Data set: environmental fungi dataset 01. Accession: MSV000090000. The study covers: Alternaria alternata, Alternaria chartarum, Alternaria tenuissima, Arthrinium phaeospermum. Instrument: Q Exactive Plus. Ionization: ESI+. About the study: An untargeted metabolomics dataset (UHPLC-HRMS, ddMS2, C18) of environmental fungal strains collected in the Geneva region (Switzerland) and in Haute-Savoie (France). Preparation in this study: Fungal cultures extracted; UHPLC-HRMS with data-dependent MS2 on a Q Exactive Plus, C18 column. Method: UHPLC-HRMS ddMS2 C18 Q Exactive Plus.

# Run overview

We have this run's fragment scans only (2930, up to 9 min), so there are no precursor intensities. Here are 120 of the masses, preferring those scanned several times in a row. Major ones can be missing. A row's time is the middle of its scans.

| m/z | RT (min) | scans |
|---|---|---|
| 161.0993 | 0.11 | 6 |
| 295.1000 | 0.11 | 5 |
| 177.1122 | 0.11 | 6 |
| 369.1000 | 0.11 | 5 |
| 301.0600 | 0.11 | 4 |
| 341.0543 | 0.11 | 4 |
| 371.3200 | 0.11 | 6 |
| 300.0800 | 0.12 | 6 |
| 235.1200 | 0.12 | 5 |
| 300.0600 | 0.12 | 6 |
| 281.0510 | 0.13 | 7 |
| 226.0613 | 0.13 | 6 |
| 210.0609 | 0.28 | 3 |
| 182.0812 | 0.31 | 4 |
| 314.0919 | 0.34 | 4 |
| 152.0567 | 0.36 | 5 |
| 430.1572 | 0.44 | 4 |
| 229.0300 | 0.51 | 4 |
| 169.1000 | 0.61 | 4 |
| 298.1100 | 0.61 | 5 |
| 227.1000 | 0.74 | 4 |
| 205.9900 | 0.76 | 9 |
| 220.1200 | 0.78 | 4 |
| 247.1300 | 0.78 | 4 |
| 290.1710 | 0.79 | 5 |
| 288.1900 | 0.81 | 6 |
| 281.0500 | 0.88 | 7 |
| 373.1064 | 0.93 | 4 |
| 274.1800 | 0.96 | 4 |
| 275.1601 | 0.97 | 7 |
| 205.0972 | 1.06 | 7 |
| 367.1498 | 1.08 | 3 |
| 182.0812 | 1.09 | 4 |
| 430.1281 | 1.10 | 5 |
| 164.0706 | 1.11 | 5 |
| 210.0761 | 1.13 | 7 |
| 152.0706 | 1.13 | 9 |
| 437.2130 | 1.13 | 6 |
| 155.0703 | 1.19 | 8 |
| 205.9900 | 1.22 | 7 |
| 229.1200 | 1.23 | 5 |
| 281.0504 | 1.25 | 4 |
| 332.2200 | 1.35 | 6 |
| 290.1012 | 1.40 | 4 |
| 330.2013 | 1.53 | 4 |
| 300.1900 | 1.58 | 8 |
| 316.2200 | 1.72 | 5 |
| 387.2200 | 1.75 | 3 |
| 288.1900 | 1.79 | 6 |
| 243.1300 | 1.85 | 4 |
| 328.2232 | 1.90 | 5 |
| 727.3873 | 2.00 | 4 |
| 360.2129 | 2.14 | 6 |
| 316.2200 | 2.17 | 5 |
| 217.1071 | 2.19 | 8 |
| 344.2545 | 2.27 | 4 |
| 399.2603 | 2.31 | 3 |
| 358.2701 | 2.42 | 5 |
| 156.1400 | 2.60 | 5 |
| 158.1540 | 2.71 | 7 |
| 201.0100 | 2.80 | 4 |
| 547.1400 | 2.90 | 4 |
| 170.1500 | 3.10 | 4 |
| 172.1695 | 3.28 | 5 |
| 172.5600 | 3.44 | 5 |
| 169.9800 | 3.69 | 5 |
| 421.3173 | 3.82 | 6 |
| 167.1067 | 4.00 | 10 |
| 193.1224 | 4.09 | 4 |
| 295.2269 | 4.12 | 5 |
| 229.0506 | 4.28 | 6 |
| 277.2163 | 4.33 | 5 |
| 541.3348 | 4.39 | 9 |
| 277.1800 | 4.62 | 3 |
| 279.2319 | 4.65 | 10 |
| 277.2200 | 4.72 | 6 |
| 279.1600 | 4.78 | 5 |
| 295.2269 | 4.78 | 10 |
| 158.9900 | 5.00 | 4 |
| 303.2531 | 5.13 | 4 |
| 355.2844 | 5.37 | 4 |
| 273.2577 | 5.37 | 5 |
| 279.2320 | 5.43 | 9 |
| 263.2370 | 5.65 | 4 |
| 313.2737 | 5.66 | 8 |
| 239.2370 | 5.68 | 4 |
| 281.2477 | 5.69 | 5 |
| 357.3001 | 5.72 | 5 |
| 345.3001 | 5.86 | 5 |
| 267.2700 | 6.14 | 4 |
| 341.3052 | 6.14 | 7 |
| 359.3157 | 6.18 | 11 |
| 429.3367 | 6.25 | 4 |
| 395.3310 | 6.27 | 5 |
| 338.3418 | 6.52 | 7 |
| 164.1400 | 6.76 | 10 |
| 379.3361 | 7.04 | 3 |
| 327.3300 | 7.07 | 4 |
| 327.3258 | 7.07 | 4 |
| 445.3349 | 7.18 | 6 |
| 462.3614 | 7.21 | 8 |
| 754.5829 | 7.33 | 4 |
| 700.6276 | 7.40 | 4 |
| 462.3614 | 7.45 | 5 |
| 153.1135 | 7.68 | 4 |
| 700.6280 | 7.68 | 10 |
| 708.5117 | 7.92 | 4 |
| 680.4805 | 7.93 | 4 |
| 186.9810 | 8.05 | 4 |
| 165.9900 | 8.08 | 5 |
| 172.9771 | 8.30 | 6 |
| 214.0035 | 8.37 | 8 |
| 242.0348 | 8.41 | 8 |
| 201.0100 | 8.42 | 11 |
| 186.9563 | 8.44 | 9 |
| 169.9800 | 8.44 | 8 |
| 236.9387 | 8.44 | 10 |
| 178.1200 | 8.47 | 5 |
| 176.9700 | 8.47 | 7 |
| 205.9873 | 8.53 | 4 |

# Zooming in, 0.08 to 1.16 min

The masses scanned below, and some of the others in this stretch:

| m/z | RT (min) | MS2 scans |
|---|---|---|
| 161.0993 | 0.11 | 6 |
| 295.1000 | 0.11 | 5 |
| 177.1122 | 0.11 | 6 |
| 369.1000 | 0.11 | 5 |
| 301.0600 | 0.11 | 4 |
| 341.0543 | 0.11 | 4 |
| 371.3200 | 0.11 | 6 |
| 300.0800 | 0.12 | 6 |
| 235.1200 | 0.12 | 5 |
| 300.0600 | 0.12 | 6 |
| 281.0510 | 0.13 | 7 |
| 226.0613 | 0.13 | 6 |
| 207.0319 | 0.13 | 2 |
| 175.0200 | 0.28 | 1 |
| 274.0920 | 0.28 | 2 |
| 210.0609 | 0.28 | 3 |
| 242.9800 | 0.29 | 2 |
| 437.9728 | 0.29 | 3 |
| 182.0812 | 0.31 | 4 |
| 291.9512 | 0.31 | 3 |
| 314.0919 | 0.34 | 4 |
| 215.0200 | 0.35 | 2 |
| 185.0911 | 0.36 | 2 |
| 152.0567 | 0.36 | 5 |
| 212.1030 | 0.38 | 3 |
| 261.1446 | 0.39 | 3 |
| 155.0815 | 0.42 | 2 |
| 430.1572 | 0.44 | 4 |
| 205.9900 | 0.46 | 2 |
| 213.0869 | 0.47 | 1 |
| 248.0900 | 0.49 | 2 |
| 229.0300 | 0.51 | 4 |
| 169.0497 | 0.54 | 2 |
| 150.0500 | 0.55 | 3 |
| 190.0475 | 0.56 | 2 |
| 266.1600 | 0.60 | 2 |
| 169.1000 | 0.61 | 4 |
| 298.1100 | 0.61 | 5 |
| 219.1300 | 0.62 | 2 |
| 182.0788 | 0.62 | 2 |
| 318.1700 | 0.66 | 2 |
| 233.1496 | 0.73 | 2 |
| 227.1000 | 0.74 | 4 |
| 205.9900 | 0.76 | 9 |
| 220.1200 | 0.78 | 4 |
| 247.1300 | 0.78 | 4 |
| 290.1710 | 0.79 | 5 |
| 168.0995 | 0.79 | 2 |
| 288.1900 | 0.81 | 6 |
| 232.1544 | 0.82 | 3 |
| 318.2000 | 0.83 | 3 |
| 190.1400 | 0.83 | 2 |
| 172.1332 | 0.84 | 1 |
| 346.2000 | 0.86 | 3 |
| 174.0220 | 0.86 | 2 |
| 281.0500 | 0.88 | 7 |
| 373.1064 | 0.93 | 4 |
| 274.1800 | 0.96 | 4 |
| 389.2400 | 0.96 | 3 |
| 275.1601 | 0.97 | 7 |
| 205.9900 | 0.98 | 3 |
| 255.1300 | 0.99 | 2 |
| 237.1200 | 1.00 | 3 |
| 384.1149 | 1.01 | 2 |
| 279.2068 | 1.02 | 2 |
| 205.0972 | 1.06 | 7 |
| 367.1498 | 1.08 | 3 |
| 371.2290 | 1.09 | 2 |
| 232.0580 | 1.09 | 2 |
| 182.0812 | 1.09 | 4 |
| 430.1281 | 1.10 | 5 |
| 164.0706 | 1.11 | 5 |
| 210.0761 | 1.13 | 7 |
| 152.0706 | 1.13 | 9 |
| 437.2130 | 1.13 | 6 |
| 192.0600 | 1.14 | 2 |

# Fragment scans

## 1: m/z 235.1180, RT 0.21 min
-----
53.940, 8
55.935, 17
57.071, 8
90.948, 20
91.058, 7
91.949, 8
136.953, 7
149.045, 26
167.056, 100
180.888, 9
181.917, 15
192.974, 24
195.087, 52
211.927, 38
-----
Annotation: Reads as siloxane background ion. This scan alone may not settle the call.

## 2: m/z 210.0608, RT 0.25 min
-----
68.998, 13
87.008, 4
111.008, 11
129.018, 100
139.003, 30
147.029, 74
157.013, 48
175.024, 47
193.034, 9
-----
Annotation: Neutral formula C6H8O7 ([M+NH4]+); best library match Citric acid, SMILES OC(=O)C(O)(CC(=O)O)CC(=O)O.
Assigned peaks: 68.998 C3HO2+; 87.008 C3H3O3+ loss of C3H9NO4; 111.008 C5H3O3+; 129.018 C5H5O4+; 147.029 C5H7O5+ loss of CH5NO2; 157.013 C6H5O5+ loss of 2 H2O + NH3; 175.024 C6H7O6+ loss of H2O + NH3; 193.034 C6H9O7+ loss of NH3

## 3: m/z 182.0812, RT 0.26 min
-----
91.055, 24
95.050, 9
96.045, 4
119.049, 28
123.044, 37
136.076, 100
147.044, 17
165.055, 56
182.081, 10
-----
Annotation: Precursor ion composition C9H12NO3+; no structure assigned.
Assigned peaks: 91.055 C7H7+ loss of C2H5NO3; 95.050 C6H7O+ loss of C3H5NO2; 96.045 C5H6NO+ loss of C4H6O2; 119.049 C8H7O+ loss of CH5NO2; 123.044 C7H7O2+ loss of C2H5NO; 136.076 C8H10NO+ loss of CH2O2; 147.044 C9H7O2+ loss of H2O + NH3; 165.055 C9H9O3+ loss of NH3; 182.081 precursor

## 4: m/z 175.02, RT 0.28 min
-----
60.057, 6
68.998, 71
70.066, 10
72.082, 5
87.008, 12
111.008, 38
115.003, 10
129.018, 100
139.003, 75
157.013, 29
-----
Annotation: Unknown.

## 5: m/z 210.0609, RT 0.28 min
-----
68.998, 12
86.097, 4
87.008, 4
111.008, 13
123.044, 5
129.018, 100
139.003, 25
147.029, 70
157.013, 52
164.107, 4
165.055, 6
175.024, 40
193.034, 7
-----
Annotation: Neutral formula C6H8O7 ([M+NH4]+); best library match Citric acid, SMILES O=C(O)CC(O)(CC(=O)O)C(=O)O. Stereochemistry is not determined.
Assigned peaks: 68.998 C3HO2+; 87.008 C3H3O3+ loss of C3H9NO4; 111.008 C5H3O3+; 129.018 C5H5O4+; 147.029 C5H7O5+ loss of CH5NO2; 157.013 C6H5O5+ loss of 2 H2O + NH3; 175.024 C6H7O6+ loss of H2O + NH3; 193.034 C6H9O7+ loss of NH3

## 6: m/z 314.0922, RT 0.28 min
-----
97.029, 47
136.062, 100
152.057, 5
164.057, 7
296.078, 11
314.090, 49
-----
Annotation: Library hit: 5'-Deoxy-5'-(methylsulfinyl)adenosine; C11H15N5O4S; [M+H]+; CS(=O)CC1OC(n2cnc3c(N)ncnc32)C(O)C1O.
Assigned peaks: 97.029 C5H5O2+; 136.062 C5H6N5+ protonated adenine; 164.057 C6H6N5O+ loss of C5H10O3S; 314.090 precursor

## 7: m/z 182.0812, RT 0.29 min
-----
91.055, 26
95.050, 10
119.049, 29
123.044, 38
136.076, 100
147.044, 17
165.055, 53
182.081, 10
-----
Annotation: The ion is best explained as C9H12NO3+.
Assigned peaks: 91.055 C7H7+ loss of C2H5NO3; 95.050 C6H7O+ loss of C3H5NO2; 119.049 C8H7O+ loss of CH5NO2; 123.044 C7H7O2+ loss of C2H5NO; 136.076 C8H10NO+ loss of CH2O2; 147.044 C9H7O2+ loss of H2O + NH3; 165.055 C9H9O3+ loss of NH3; 182.081 precursor

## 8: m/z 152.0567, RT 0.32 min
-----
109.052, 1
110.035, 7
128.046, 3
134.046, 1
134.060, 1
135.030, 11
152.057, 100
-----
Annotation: Neutral formula C5H5N5O ([M+H]+); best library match guanine, SMILES c1(N)nc(=O)c2[nH]cnc2[nH]1.
Assigned peaks: 109.052 C4H5N4+ loss of HNCO; 110.035 C4H4N3O+ loss of CH2N2; 134.046 C5H4N5+ loss of H2O; 135.030 C5H3N4O+ loss of NH3; 152.057 precursor

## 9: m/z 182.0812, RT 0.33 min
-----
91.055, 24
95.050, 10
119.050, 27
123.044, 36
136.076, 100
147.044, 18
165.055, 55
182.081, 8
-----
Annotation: The ion is best explained as C9H12NO3+.
Assigned peaks: 91.055 C7H7+ loss of C2H5NO3; 95.050 C6H7O+ loss of C3H5NO2; 119.050 C8H7O+ loss of CH5NO2; 123.044 C7H7O2+ loss of C2H5NO; 136.076 C8H10NO+ loss of CH2O2; 147.044 C9H7O2+ loss of H2O + NH3; 165.055 C9H9O3+ loss of NH3; 182.081 precursor

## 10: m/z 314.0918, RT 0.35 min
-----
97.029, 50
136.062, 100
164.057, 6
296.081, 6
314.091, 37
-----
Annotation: C11H15N5O4S, seen as [M+H]+. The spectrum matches 5'-Deoxy-5'-(methylsulfinyl)adenosine, CS(=O)CC1OC(n2cnc3c(N)ncnc32)C(O)C1O (MSI level 2).
Assigned peaks: 97.029 C5H5O2+; 136.062 C5H6N5+ protonated adenine; 164.057 C6H6N5O+ loss of C5H10O3S; 314.091 precursor

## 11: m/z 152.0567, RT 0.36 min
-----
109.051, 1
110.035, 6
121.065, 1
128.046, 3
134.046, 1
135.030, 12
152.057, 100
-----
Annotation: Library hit: guanine; C5H5N5O; [M+H]+; c12[nH]cnc1[nH]c(N)nc2=O.
Assigned peaks: 109.051 C4H5N4+ loss of HNCO; 110.035 C4H4N3O+ loss of CH2N2; 134.046 C5H4N5+ loss of H2O; 135.030 C5H3N4O+ loss of NH3; 152.057 precursor

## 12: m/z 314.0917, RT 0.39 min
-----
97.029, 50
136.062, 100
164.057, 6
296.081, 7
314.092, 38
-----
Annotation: C11H15N5O4S, seen as [M+H]+. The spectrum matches 5'-Deoxy-5'-(methylsulfinyl)adenosine, CS(=O)CC1OC(n2cnc3c(N)ncnc32)C(O)C1O (MSI level 2).
Assigned peaks: 97.029 C5H5O2+; 136.062 C5H6N5+ protonated adenine; 164.057 C6H6N5O+ loss of C5H10O3S; 314.092 precursor

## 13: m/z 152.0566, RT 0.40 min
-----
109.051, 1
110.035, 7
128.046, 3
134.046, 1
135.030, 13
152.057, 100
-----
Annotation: [M+H]+, C5H5N5O, Nc1nc(=O)c2[nH]cnc2[nH]1, guanine [level 2].
Assigned peaks: 109.051 C4H5N4+ loss of HNCO; 110.035 C4H4N3O+ loss of CH2N2; 134.046 C5H4N5+ loss of H2O; 135.030 C5H3N4O+ loss of NH3; 152.057 precursor

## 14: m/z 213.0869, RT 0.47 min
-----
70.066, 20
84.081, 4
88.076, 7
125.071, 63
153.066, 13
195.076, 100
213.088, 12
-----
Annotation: Low-mass fragments fit 125.071 C6H9N2O+, 88.076 C4H10NO+.

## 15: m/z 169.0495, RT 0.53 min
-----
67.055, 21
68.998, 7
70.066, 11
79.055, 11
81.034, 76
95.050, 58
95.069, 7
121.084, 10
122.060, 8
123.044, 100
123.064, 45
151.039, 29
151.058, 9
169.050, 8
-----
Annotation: Low-mass fragments fit 151.039 C8H7O3+, 123.044 C7H7O2+, 95.050 C6H7O+, 81.034 C5H5O+, 79.055 C6H7+.

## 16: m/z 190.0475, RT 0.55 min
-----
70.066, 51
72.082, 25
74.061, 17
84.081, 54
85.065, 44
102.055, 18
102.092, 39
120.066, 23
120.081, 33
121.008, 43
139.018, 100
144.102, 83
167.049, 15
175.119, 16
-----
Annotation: Low-mass fragments fit 102.055 C4H8NO2+.

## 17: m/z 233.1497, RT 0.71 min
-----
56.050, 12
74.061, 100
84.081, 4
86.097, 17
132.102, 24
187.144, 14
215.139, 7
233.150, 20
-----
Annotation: Putatively Threonylleucine (C10H20N2O4, [M+H]+): CC(C)CC(NC(=O)C(N)C(C)O)C(=O)O No standard was run, so an isomer is possible.
Assigned peaks: 56.050 C3H6N+ loss of C7H15NO4; 74.061 C3H8NO+ loss of C7H13NO3; 84.081 C5H10N+ loss of C5H11NO4; 86.097 C5H12N+ loss of C5H9NO4; 132.102 C6H14NO2+ loss of C4H7NO2; 187.144 C9H19N2O2+ loss of CH2O2; 215.139 C10H19N2O3+ loss of H2O; 233.150 precursor

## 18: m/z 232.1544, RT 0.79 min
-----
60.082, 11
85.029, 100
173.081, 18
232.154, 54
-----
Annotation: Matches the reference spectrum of CAR 4:0: C11H22NO4, ion [M]+.
Assigned peaks: 60.082 C3H10N+ loss of C8H12O4; 85.029 C4H5O2+ loss of C7H17NO2; 173.081 C8H13O4+ loss of C3H9N; 232.154 precursor

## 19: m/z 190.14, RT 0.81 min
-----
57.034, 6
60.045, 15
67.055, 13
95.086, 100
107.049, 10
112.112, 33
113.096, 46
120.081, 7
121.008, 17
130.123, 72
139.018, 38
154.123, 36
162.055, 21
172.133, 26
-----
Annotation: Unassigned.

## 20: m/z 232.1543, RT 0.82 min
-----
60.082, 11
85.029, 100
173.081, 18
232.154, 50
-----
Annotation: CAR 4:0, C11H22NO4, [M]+ (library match).
Assigned peaks: 60.082 C3H10N+ loss of C8H12O4; 85.029 C4H5O2+ loss of C7H17NO2; 173.081 C8H13O4+ loss of C3H9N; 232.154 precursor

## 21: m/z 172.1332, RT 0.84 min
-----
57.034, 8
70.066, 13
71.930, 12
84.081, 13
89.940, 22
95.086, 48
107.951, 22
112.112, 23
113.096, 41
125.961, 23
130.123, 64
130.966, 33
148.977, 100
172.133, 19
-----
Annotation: Low-mass fragments fit 130.123 C7H16NO+, 113.096 C7H13O+, 112.112 C7H14N+, 95.086 C7H11+, 84.081 C5H10N+.

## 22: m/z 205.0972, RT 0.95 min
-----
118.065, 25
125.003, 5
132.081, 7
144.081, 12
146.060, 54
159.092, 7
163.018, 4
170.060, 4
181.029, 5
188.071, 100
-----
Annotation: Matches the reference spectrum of Tryptophan. Formula C11H12N2O2, ion [M+H]+, structure NC(Cc1c[nH]c2ccccc12)C(=O)O. Alternative with the same formula: O=C(O)CNCc1c[nH]c2ccccc12.
Assigned peaks: 118.065 C8H8N+ loss of C3H5NO2; 132.081 C9H10N+ loss of C2H3NO2; 144.081 C10H10N+ loss of CH3NO2; 146.060 C9H8NO+ loss of C2H5NO; 159.092 C10H11N2+ loss of CH2O2; 170.060 C11H8NO+ loss of H2O + NH3; 188.071 C11H10NO2+ loss of NH3

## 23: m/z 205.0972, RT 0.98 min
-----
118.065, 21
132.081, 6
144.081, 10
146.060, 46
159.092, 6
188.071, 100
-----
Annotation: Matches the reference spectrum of Tryptophan. Formula C11H12N2O2, ion [M+H]+, structure NC(Cc1c[nH]c2ccccc12)C(=O)O. The spectrum does not separate it from O=C(O)CNCc1c[nH]c2ccccc12.
Assigned peaks: 118.065 C8H8N+ loss of C3H5NO2; 132.081 C9H10N+ loss of C2H3NO2; 144.081 C10H10N+ loss of CH3NO2; 146.060 C9H8NO+ loss of C2H5NO; 159.092 C10H11N2+ loss of CH2O2; 188.071 C11H10NO2+ loss of NH3

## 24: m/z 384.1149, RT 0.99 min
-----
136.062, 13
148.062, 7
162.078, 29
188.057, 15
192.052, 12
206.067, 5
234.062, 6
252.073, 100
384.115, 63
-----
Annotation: Neutral formula C14H17N5O8 ([M+H]+); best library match S-N6-succinyladenosine, SMILES O=C(O)CC(Nc1ncnc2c1ncn2C1OC(CO)C(O)C1O)C(=O)O.
Assigned peaks: 136.062 C5H6N5+ protonated adenine; 148.062 C6H6N5+; 162.078 C7H8N5+; 188.057 C8H6N5O+ loss of C6H12O7; 384.115 precursor

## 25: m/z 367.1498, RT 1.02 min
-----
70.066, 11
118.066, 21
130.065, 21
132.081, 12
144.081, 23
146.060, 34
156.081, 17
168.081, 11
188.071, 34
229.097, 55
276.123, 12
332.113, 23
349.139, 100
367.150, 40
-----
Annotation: Low-mass fragments fit 156.081 C11H10N+, 146.060 C9H8NO+, 132.081 C9H10N+, 130.065 C9H8N+, 118.066 C8H8N+, 70.066 C4H8N+. Possible markers: 130.065 (indole methylene).

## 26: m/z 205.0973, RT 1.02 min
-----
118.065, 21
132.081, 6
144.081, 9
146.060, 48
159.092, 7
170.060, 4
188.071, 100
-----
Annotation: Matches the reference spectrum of Tryptophan. Formula C11H12N2O2, ion [M+H]+, structure NC(Cc1c[nH]c2ccccc12)C(=O)O. Alternative with the same formula: O=C(O)CNCc1c[nH]c2ccccc12.
Assigned peaks: 118.065 C8H8N+ loss of C3H5NO2; 132.081 C9H10N+ loss of C2H3NO2; 144.081 C10H10N+ loss of CH3NO2; 146.060 C9H8NO+ loss of C2H5NO; 159.092 C10H11N2+ loss of CH2O2; 170.060 C11H8NO+ loss of H2O + NH3; 188.071 C11H10NO2+ loss of NH3

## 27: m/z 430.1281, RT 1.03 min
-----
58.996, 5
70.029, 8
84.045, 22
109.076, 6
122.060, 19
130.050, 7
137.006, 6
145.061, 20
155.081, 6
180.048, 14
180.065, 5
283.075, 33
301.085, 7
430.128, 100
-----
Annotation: Low-mass fragments fit 145.061 C5H9N2O3+, 130.050 C5H8NO3+, 122.060 C7H8NO+, 109.076 C6H9N2+, 84.045 C4H6NO+, 70.029 C3H4NO+. Possible markers: 84.045 (glutamate or glutamine fragment).

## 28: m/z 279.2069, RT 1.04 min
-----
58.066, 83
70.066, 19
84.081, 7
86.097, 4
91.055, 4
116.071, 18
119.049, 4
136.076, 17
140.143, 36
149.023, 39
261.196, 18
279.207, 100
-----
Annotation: Low-mass fragments fit 140.143 C9H18N+, 136.076 C8H10NO+, 116.071 C5H10NO2+, 91.055 C7H7+, 84.081 C5H10N+. Possible markers: 136.076 (tyrosine immonium).

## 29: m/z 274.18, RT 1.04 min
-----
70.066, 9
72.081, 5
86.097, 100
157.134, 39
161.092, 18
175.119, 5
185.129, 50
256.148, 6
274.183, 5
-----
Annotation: Low-mass fragments fit 86.097 C5H12N+, 72.081 C4H10N+. Possible markers: 86.097 (leucine or isoleucine immonium).

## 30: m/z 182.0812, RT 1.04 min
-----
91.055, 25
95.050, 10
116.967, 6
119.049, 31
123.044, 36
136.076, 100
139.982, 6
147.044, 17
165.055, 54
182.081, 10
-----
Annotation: [M+H]+ of Tyrosine (C9H11NO3); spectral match. O=C(O)C(N)Cc1ccc(O)cc1.
Assigned peaks: 91.055 C7H7+ loss of C2H5NO3; 95.050 C6H7O+ loss of C3H5NO2; 119.049 C8H7O+ loss of CH5NO2; 123.044 C7H7O2+ loss of C2H5NO; 136.076 C8H10NO+ loss of CH2O2; 147.044 C9H7O2+ loss of H2O + NH3; 165.055 C9H9O3+ loss of NH3; 182.081 precursor

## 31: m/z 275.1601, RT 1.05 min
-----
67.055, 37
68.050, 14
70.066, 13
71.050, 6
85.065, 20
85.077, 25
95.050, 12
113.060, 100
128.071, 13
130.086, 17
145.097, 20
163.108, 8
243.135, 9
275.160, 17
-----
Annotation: Low-mass fragments fit 145.097 C6H13N2O2+, 130.086 C6H12NO2+, 128.071 C6H10NO2+, 113.060 C6H9O2+, 95.050 C6H7O+, 85.077 C4H9N2+, 85.065 C5H9O+, 71.050 C4H7O+.

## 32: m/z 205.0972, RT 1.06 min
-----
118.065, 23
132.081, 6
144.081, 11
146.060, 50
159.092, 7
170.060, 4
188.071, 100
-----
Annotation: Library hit: Tryptophan; C11H12N2O2; [M+H]+; [nH]1cc(CC(N)C(=O)O)c2ccccc12. Ambiguous: O=C(O)CNCc1c[nH]c2ccccc12 fits too.
Assigned peaks: 118.065 C8H8N+ loss of C3H5NO2; 132.081 C9H10N+ loss of C2H3NO2; 144.081 C10H10N+ loss of CH3NO2; 146.060 C9H8NO+ loss of C2H5NO; 159.092 C10H11N2+ loss of CH2O2; 170.060 C11H8NO+ loss of H2O + NH3; 188.071 C11H10NO2+ loss of NH3

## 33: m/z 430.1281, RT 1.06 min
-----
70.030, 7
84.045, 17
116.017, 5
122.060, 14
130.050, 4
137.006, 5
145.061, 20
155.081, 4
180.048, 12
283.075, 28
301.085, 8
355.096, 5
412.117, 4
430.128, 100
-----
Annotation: Low-mass fragments fit 145.061 C5H9N2O3+, 122.060 C7H8NO+, 84.045 C4H6NO+. Possible markers: 84.045 (glutamate or glutamine fragment).

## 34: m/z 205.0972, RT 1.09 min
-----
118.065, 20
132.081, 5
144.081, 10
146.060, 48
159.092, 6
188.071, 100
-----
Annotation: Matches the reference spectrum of Tryptophan. Formula C11H12N2O2, ion [M+H]+, structure NC(Cc1c[nH]c2ccccc12)C(=O)O. The isomer O=C(O)CNCc1c[nH]c2ccccc12 fits about as well.
Assigned peaks: 118.065 C8H8N+ loss of C3H5NO2; 132.081 C9H10N+ loss of C2H3NO2; 144.081 C10H10N+ loss of CH3NO2; 146.060 C9H8NO+ loss of C2H5NO; 159.092 C10H11N2+ loss of CH2O2; 188.071 C11H10NO2+ loss of NH3

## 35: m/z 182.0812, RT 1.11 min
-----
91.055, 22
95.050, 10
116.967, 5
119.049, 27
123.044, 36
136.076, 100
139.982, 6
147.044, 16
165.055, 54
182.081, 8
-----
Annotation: The ion is best explained as C9H12NO3+.
Assigned peaks: 91.055 C7H7+ loss of C2H5NO3; 95.050 C6H7O+ loss of C3H5NO2; 119.049 C8H7O+ loss of CH5NO2; 123.044 C7H7O2+ loss of C2H5NO; 136.076 C8H10NO+ loss of CH2O2; 147.044 C9H7O2+ loss of H2O + NH3; 165.055 C9H9O3+ loss of NH3; 182.081 precursor

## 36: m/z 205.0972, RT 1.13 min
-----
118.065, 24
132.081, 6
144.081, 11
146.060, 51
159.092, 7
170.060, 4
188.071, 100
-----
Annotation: Tryptophan, C11H12N2O2, [M+H]+, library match (level 2). SMILES NC(Cc1c[nH]c2ccccc12)C(=O)O The isomer O=C(O)CNCc1c[nH]c2ccccc12 fits about as well.
Assigned peaks: 118.065 C8H8N+ loss of C3H5NO2; 132.081 C9H10N+ loss of C2H3NO2; 144.081 C10H10N+ loss of CH3NO2; 146.060 C9H8NO+ loss of C2H5NO; 159.092 C10H11N2+ loss of CH2O2; 170.060 C11H8NO+ loss of H2O + NH3; 188.071 C11H10NO2+ loss of NH3

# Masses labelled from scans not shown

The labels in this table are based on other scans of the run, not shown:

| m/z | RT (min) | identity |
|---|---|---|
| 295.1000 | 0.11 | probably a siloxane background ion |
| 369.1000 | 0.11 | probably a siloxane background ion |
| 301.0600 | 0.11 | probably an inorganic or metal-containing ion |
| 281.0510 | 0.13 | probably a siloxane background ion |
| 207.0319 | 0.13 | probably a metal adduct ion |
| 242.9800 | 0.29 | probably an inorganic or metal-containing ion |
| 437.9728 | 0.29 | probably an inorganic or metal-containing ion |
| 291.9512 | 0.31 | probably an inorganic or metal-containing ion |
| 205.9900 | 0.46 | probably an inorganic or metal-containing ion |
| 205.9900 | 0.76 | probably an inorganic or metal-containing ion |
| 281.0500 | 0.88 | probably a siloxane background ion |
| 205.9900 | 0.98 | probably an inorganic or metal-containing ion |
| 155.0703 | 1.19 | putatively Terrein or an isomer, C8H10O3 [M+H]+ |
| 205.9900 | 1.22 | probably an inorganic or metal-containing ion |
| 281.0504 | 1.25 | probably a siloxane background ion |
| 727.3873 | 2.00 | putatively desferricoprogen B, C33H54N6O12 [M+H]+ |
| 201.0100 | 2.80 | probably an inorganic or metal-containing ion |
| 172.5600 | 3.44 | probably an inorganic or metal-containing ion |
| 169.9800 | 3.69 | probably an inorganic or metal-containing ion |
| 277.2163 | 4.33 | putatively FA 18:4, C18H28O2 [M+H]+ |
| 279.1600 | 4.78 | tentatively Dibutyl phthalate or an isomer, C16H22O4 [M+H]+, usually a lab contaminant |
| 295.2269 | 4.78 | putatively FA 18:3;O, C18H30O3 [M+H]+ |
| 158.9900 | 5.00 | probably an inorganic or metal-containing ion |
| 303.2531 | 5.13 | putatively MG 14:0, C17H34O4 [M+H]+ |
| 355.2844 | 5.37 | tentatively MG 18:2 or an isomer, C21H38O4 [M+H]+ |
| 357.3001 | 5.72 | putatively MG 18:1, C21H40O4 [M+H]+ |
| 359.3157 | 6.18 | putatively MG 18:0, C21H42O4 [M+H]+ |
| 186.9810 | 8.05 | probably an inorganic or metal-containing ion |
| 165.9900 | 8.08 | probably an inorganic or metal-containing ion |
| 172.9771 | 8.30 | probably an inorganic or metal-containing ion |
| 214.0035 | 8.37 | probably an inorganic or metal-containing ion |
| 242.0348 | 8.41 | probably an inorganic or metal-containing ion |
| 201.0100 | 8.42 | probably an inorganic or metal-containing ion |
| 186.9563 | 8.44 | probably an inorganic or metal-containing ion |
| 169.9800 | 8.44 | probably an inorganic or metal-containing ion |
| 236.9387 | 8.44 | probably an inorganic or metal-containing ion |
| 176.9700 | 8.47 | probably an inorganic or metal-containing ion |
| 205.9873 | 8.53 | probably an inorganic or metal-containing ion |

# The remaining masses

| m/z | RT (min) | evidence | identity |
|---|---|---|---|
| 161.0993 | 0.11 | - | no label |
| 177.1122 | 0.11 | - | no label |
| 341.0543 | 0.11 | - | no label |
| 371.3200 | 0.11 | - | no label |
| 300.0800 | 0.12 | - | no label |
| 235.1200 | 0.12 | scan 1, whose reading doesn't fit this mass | no label |
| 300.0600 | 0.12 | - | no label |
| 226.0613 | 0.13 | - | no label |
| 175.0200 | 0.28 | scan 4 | no label |
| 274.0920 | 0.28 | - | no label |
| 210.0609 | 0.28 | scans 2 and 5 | putatively Citric acid, C6H8O7 [M+NH4]+ |
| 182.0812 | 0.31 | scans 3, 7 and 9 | C9H12NO3+ |
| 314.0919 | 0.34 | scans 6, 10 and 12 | putatively 5'-Deoxy-5'-(methylsulfinyl)adenosine, C11H15N5O4S [M+H]+ |
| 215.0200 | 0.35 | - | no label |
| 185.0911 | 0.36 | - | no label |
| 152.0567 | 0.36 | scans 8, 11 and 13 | putatively guanine, C5H5N5O [M+H]+ |
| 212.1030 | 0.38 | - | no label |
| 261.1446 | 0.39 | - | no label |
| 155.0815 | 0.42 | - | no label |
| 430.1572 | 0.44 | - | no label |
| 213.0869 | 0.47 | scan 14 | no label |
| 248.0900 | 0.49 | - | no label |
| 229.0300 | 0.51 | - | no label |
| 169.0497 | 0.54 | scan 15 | no label |
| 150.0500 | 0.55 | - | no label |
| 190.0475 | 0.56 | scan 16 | no label |
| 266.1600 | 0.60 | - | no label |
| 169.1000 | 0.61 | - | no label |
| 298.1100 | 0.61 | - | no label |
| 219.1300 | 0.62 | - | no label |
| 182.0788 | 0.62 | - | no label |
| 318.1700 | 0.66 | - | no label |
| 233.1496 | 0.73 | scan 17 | putatively Threonylleucine or an isomer, C10H20N2O4 [M+H]+ |
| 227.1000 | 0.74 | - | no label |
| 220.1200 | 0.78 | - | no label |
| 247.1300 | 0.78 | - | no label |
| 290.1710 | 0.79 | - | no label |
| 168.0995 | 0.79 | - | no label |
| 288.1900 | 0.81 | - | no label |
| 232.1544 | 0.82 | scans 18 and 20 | putatively CAR 4:0, C11H22NO4 [M]+ |
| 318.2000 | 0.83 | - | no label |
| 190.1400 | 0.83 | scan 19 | no label |
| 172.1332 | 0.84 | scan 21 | no label |
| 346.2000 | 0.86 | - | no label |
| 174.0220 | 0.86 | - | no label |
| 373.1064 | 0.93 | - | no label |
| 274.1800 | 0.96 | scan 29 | no label |
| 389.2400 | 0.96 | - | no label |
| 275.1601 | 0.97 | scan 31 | no label |
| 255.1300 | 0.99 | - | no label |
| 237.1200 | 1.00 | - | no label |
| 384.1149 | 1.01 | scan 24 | putatively S-N6-succinyladenosine, C14H17N5O8 [M+H]+ |
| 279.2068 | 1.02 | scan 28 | no label |
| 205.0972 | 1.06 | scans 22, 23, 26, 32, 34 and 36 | putatively Tryptophan or an isomer, C11H12N2O2 [M+H]+ |
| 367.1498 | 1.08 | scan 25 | no label |
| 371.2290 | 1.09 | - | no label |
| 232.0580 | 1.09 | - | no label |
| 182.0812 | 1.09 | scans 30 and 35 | putatively Tyrosine, C9H11NO3 [M+H]+ |
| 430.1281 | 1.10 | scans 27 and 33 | no label |
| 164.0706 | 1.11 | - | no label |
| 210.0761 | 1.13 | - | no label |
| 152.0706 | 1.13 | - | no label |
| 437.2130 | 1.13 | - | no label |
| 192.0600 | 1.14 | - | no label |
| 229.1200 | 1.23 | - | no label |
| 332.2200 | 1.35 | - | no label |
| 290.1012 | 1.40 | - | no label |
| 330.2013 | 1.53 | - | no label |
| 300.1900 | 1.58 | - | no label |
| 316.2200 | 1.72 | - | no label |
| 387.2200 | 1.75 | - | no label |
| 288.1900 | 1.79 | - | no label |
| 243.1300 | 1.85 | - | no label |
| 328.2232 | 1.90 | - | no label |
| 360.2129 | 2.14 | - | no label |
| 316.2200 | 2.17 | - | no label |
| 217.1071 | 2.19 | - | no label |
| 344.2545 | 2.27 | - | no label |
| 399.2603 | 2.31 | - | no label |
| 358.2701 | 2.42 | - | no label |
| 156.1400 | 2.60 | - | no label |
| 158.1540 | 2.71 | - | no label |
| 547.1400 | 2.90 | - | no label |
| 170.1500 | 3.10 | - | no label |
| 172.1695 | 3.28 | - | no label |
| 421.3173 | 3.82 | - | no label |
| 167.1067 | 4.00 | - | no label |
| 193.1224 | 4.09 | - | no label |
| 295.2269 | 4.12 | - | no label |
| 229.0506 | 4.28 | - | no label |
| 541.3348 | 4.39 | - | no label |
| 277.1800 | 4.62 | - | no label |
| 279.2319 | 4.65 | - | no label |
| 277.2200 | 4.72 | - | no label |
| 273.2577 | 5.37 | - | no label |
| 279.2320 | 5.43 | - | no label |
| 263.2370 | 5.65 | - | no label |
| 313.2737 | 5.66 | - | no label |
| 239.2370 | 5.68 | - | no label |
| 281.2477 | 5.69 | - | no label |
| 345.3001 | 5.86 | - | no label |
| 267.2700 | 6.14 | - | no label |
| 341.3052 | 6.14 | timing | probably [M+H-H2O]+ of the molecule that gives 359.3157 (putatively MG 18:0) |
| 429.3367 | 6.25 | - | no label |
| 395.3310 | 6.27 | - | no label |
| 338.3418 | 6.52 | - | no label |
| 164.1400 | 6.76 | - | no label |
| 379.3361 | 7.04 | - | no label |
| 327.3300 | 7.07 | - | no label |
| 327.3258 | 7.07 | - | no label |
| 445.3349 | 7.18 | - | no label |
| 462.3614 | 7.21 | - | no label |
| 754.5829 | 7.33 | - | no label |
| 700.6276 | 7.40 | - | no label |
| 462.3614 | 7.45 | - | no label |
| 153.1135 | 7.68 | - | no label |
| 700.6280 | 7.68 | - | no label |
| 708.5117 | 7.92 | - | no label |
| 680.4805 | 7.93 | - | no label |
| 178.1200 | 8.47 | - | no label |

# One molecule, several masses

- At 6.18 min, 2 masses probably come from one molecule, putatively MG 18:0 (C21H42O4): 359.3157 [M+H]+ and 341.3052 [M+H-H2O]+.